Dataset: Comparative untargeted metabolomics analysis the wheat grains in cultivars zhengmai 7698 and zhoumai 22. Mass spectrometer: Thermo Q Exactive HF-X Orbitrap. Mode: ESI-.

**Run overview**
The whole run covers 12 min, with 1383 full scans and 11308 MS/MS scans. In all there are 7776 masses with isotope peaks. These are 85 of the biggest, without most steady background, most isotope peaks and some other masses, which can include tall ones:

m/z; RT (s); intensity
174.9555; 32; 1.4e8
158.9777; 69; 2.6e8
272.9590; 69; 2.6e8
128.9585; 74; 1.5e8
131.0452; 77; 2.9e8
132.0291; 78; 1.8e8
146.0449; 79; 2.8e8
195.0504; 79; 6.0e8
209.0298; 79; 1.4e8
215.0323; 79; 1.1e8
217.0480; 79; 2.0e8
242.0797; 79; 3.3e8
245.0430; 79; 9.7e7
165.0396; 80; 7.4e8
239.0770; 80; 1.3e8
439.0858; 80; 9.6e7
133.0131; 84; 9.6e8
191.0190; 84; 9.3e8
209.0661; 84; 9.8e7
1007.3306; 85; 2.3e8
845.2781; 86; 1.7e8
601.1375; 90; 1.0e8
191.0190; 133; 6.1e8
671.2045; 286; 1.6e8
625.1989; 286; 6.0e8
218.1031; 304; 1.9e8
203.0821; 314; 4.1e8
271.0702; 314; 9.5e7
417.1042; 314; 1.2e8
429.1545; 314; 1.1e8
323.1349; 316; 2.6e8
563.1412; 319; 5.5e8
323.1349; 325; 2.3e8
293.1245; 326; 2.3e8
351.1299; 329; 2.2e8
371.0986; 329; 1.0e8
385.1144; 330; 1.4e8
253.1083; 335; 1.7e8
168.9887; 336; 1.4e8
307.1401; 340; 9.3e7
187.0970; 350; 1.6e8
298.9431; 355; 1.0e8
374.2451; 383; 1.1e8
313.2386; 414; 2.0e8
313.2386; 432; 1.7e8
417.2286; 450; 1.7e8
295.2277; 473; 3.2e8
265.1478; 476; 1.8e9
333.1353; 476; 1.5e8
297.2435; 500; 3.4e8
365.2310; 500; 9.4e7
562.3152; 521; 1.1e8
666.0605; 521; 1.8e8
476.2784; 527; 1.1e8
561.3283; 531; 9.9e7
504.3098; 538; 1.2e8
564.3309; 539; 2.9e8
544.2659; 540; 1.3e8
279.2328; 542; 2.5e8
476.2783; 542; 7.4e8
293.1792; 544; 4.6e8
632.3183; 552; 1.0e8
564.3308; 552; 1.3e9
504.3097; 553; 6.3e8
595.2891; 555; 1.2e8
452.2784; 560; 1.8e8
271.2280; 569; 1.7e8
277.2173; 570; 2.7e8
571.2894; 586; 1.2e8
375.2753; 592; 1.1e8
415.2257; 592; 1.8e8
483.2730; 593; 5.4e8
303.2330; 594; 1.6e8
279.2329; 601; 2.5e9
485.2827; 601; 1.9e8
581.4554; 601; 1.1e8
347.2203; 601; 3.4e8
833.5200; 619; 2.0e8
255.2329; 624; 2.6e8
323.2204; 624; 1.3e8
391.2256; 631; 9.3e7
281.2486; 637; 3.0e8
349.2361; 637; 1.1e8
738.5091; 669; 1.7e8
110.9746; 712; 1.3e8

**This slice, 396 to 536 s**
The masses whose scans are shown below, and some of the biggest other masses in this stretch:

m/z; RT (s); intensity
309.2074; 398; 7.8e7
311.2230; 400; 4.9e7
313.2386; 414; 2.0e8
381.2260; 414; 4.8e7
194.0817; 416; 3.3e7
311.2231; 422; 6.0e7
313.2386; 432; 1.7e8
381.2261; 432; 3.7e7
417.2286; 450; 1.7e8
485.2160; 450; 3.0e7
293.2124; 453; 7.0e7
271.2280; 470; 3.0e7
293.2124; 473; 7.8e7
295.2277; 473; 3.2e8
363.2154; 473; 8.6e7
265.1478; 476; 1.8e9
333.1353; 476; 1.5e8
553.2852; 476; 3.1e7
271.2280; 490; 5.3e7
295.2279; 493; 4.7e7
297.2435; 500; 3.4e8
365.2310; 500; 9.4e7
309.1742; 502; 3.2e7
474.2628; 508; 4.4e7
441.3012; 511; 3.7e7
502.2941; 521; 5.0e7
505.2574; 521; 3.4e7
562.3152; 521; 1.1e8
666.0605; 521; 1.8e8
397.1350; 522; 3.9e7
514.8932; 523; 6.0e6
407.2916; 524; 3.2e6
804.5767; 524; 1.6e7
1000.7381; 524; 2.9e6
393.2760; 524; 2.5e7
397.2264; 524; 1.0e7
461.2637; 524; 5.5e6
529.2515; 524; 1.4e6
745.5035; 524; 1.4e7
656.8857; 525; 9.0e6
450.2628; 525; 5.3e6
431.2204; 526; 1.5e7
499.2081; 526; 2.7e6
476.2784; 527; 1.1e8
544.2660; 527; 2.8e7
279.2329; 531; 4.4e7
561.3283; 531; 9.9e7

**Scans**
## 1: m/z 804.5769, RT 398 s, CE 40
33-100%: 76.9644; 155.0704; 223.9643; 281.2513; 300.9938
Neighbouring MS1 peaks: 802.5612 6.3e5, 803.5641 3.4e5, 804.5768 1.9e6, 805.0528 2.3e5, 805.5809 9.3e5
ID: Ion formula probably C43H83NO10P-.

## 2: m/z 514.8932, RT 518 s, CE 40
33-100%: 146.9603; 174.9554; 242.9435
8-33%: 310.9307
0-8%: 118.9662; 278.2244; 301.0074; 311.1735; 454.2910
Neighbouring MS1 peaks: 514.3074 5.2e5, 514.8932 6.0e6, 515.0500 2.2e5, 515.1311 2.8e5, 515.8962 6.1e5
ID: Likely inorganic or metal-containing ion. Confidence 0.80.

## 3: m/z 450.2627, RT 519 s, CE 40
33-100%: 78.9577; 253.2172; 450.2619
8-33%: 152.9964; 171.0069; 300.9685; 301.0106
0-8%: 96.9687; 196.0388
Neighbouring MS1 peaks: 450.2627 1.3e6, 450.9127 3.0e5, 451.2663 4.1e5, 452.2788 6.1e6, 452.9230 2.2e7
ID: Ion formula probably C21H41NO7P-. A better scan would help confirm this.

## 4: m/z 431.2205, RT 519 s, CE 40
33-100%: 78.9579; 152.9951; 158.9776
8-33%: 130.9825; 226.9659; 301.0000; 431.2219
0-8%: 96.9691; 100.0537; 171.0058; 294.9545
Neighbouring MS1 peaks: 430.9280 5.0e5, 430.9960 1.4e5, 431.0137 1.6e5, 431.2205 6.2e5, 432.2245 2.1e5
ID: Tentatively the lipid LPA 18:3 (C21H37O7P, [M-H]-). Confidence 0.57. The spectrum may be mixed.
Peaks:
78.9579: O3P-
96.9691: H2O4P-
152.9951: C3H6O5P-
171.0058: C3H8O6P-
431.2219: C21H36O7P- precursor

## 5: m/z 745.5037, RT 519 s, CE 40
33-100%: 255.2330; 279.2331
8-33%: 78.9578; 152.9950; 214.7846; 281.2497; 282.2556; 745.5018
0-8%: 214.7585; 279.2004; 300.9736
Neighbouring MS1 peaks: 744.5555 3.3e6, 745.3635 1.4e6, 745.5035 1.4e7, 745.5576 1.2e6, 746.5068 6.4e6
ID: Level 3: PG 16:0_18:2 | C40H75O10P | [M-H]-.
Peaks:
78.9578: O3P-
152.9950: C3H6O5P-
745.5018: C40H74O10P- precursor

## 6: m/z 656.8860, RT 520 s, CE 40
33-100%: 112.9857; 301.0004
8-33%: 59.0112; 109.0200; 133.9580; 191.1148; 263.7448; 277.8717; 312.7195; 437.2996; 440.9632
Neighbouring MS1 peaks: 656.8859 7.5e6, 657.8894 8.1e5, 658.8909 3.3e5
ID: Likely inorganic or metal-containing ion. A better scan would help confirm this. Confidence 0.78.

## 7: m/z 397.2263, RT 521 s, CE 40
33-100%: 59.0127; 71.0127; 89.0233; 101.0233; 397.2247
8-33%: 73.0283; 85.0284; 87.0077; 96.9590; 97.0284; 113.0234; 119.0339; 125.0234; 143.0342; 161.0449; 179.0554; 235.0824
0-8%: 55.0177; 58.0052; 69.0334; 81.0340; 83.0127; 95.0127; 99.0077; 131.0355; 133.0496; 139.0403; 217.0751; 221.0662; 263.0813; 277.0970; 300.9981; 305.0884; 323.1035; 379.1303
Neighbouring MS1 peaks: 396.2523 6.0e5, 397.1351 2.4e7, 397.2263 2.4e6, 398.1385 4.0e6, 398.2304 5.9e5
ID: Ion formula probably C18H37O7S-. A better scan would help confirm this. Confidence 0.70. The spectrum may be mixed.
Possible structures for C18H38O7S [M-H]- (probability):
2-[2-(2-dodecoxyethoxy)ethoxy]ethyl hydrogen sulfate, CCCCCCCCCCCCOCCOCCOCCOS(=O)(=O)O: 0.30
none of these: 0.70
Peaks:
55.0177: C3H3O-
59.0127: C2H3O2-
69.0334: C4H5O-
71.0127: C3H3O2-
73.0283: C3H5O2-
83.0127: C4H3O2-
85.0284: C4H5O2-
87.0077: C3H3O3-
89.0233: C3H5O3-
95.0127: C5H3O2-
96.9590: HO4S-
97.0284: C5H5O2-
99.0077: C4H3O3-
101.0233: C4H5O3-
113.0234: C5H5O3-
119.0339: C4H7O4-
125.0234: C6H5O3-
133.0496: C5H9O4-
143.0342: C6H7O4-
161.0449: C6H9O5-
179.0554: C6H11O6-
221.0662: C8H13O7-
397.2247: C18H37O7S- precursor

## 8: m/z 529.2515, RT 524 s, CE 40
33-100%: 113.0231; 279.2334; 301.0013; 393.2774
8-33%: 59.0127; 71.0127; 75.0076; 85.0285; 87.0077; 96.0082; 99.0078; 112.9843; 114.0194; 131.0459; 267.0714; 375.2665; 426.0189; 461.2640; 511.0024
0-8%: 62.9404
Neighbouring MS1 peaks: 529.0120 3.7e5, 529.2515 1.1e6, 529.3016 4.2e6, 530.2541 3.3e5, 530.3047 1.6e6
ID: Unknown. The spectrum may be mixed.

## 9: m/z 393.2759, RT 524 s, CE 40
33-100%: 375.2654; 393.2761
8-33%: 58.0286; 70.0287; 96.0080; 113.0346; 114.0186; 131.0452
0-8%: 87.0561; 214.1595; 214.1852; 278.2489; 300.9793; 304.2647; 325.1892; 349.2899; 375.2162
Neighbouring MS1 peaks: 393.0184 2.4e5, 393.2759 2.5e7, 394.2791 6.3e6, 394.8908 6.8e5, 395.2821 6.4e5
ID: No annotation.

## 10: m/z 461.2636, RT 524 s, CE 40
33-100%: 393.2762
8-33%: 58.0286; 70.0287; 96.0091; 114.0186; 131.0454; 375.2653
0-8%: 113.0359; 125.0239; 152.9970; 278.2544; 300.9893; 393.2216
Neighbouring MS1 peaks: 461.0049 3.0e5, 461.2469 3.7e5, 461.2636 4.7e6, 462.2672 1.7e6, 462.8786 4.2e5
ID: Ion formula probably C23H38N2NaO6-. Another ion of the same compound would help confirm this.

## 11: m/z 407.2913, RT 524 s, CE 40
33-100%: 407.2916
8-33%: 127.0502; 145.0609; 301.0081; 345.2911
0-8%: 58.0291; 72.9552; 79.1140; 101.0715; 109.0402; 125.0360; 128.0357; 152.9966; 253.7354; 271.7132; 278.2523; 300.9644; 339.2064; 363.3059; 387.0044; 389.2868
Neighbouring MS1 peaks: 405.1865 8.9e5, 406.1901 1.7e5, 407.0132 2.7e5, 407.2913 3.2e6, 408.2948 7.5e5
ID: Not annotated.

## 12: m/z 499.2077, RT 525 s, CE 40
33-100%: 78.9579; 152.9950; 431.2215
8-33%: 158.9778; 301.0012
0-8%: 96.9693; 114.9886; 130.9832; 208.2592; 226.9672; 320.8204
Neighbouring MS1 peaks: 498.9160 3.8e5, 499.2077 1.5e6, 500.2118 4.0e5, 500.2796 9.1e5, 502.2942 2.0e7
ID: Elutes with scan 4, and the two masses fit one molecule, C21H37O7P, as [M-H]- there and [M-H+HCOONa]- here. That would make the ion C22H37NaO9P-.
Peaks:
78.9579: O3P-
96.9693: H2O4P-

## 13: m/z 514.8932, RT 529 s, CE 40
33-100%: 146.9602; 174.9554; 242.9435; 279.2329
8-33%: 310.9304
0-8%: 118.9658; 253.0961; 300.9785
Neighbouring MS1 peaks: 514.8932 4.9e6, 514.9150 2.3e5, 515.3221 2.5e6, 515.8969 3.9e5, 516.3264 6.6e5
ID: Likely inorganic or metal-containing ion. A better scan would help confirm this. Confidence 0.78.

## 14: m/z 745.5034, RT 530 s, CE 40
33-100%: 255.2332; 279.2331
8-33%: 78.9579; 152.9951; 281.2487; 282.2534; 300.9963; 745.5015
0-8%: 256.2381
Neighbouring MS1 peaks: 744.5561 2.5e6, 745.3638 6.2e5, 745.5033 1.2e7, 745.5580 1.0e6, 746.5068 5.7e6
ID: Ion formula C40H74O10P-; adduct and structure open.

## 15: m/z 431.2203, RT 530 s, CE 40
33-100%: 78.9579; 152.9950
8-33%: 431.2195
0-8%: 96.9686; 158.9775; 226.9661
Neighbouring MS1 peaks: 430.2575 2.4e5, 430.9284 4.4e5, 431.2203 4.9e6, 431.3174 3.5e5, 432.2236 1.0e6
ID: [M-H]- of LPA 18:3, C21H37O7P. Confidence 0.97.
Peaks:
78.9579: O3P-
96.9686: H2O4P-
152.9950: C3H6O5P-
431.2195: C21H36O7P- precursor

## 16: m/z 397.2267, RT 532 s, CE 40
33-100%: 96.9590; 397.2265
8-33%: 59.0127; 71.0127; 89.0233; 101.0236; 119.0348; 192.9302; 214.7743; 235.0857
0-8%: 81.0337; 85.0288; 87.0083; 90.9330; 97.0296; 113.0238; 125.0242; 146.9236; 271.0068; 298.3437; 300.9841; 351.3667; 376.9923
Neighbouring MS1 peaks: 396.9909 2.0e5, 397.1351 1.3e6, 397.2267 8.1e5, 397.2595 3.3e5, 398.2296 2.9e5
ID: C18H37O7S-; most likely C18H38O7S as [M-H]-. No structure assigned. Confidence 0.70. The spectrum may be mixed.
Possible structures for C18H38O7S [M-H]- (probability):
2-[2-(2-dodecoxyethoxy)ethoxy]ethyl hydrogen sulfate, CCCCCCCCCCCCOCCOCCOCCOS(=O)(=O)O: 0.47
none of these: 0.53
Peaks:
59.0127: C2H3O2-
71.0127: C3H3O2-
81.0337: C5H5O-
85.0288: C4H5O2-
87.0083: C3H3O3-
89.0233: C3H5O3-
96.9590: HO4S-
97.0296: C5H5O2-
101.0236: C4H5O3-
113.0238: C5H5O3-
119.0348: C4H7O4-
125.0242: C6H5O3-
397.2265: C18H37O7S- precursor

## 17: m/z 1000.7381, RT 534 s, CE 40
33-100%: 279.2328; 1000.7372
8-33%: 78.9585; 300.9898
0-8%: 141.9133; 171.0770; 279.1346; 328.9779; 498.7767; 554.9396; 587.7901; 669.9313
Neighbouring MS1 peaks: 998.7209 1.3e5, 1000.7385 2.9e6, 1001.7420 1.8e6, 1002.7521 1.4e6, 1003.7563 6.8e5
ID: C59H103NO9P-; most likely C59H104NO9P as [M-H]-. No structure assigned.

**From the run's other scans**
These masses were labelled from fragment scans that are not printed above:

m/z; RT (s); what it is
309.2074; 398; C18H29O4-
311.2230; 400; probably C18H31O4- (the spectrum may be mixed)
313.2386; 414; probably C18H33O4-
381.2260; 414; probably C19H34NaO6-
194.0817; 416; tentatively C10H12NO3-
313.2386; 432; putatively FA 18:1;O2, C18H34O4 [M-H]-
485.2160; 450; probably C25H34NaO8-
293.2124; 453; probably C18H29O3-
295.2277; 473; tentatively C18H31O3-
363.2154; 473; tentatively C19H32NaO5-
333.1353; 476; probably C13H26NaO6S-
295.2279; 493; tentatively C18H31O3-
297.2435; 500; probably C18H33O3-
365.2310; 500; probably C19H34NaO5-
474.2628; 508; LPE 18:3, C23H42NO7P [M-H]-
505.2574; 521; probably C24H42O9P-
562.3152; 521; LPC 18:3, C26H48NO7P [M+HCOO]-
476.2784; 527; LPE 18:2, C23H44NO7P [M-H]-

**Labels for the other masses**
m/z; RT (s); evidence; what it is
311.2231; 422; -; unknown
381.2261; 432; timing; probably [M-H+HCOONa]- of the molecule that gives 313.2386 (putatively FA 18:1;O2)
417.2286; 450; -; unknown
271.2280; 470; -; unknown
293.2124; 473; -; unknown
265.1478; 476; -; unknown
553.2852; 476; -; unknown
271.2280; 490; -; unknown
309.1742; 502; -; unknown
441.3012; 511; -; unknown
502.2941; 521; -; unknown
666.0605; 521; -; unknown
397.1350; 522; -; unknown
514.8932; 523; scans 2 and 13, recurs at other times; probably an inorganic or metal-containing ion (perhaps background, or a peak's tail)
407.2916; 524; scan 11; unknown
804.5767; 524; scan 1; tentatively C43H83NO10P-
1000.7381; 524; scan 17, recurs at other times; probably C59H104NO9P [M-H]- (perhaps background, or a peak's tail)
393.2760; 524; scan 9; unknown
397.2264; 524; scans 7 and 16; probably C18H38O7S [M-H]- (the spectrum may be mixed)
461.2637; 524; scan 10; tentatively C23H38N2NaO6-
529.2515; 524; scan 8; unknown
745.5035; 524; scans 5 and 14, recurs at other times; PG 16:0_18:2 or its isomer BMP, C40H75O10P [M-H]- (perhaps background, or a peak's tail)
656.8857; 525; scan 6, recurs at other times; probably an inorganic or metal-containing ion (perhaps background, or a peak's tail)
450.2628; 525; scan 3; tentatively C21H41NO7P-
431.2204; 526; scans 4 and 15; LPA 18:3, C21H37O7P [M-H]-
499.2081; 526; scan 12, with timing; probably [M-H+HCOONa]- of the molecule that gives 431.2204 (LPA 18:3)
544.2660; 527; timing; probably [M-H+HCOONa]- of the molecule that gives 476.2784 (LPE 18:2)
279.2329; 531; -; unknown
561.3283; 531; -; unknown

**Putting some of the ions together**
- At 432 s, 2 masses probably come from one molecule, putatively FA 18:1;O2 (C18H34O4): 313.2386 [M-H]- and 381.2261 [M-H+HCOONa]-.
- At 526 s, 2 masses probably come from one molecule, LPA 18:3 (C21H37O7P): 431.2204 [M-H]- and 499.2081 [M-H+HCOONa]-.
- At 527 s, 2 masses probably come from one molecule, LPE 18:2 (C23H44NO7P): 476.2784 [M-H]- and 544.2660 [M-H+HCOONa]-.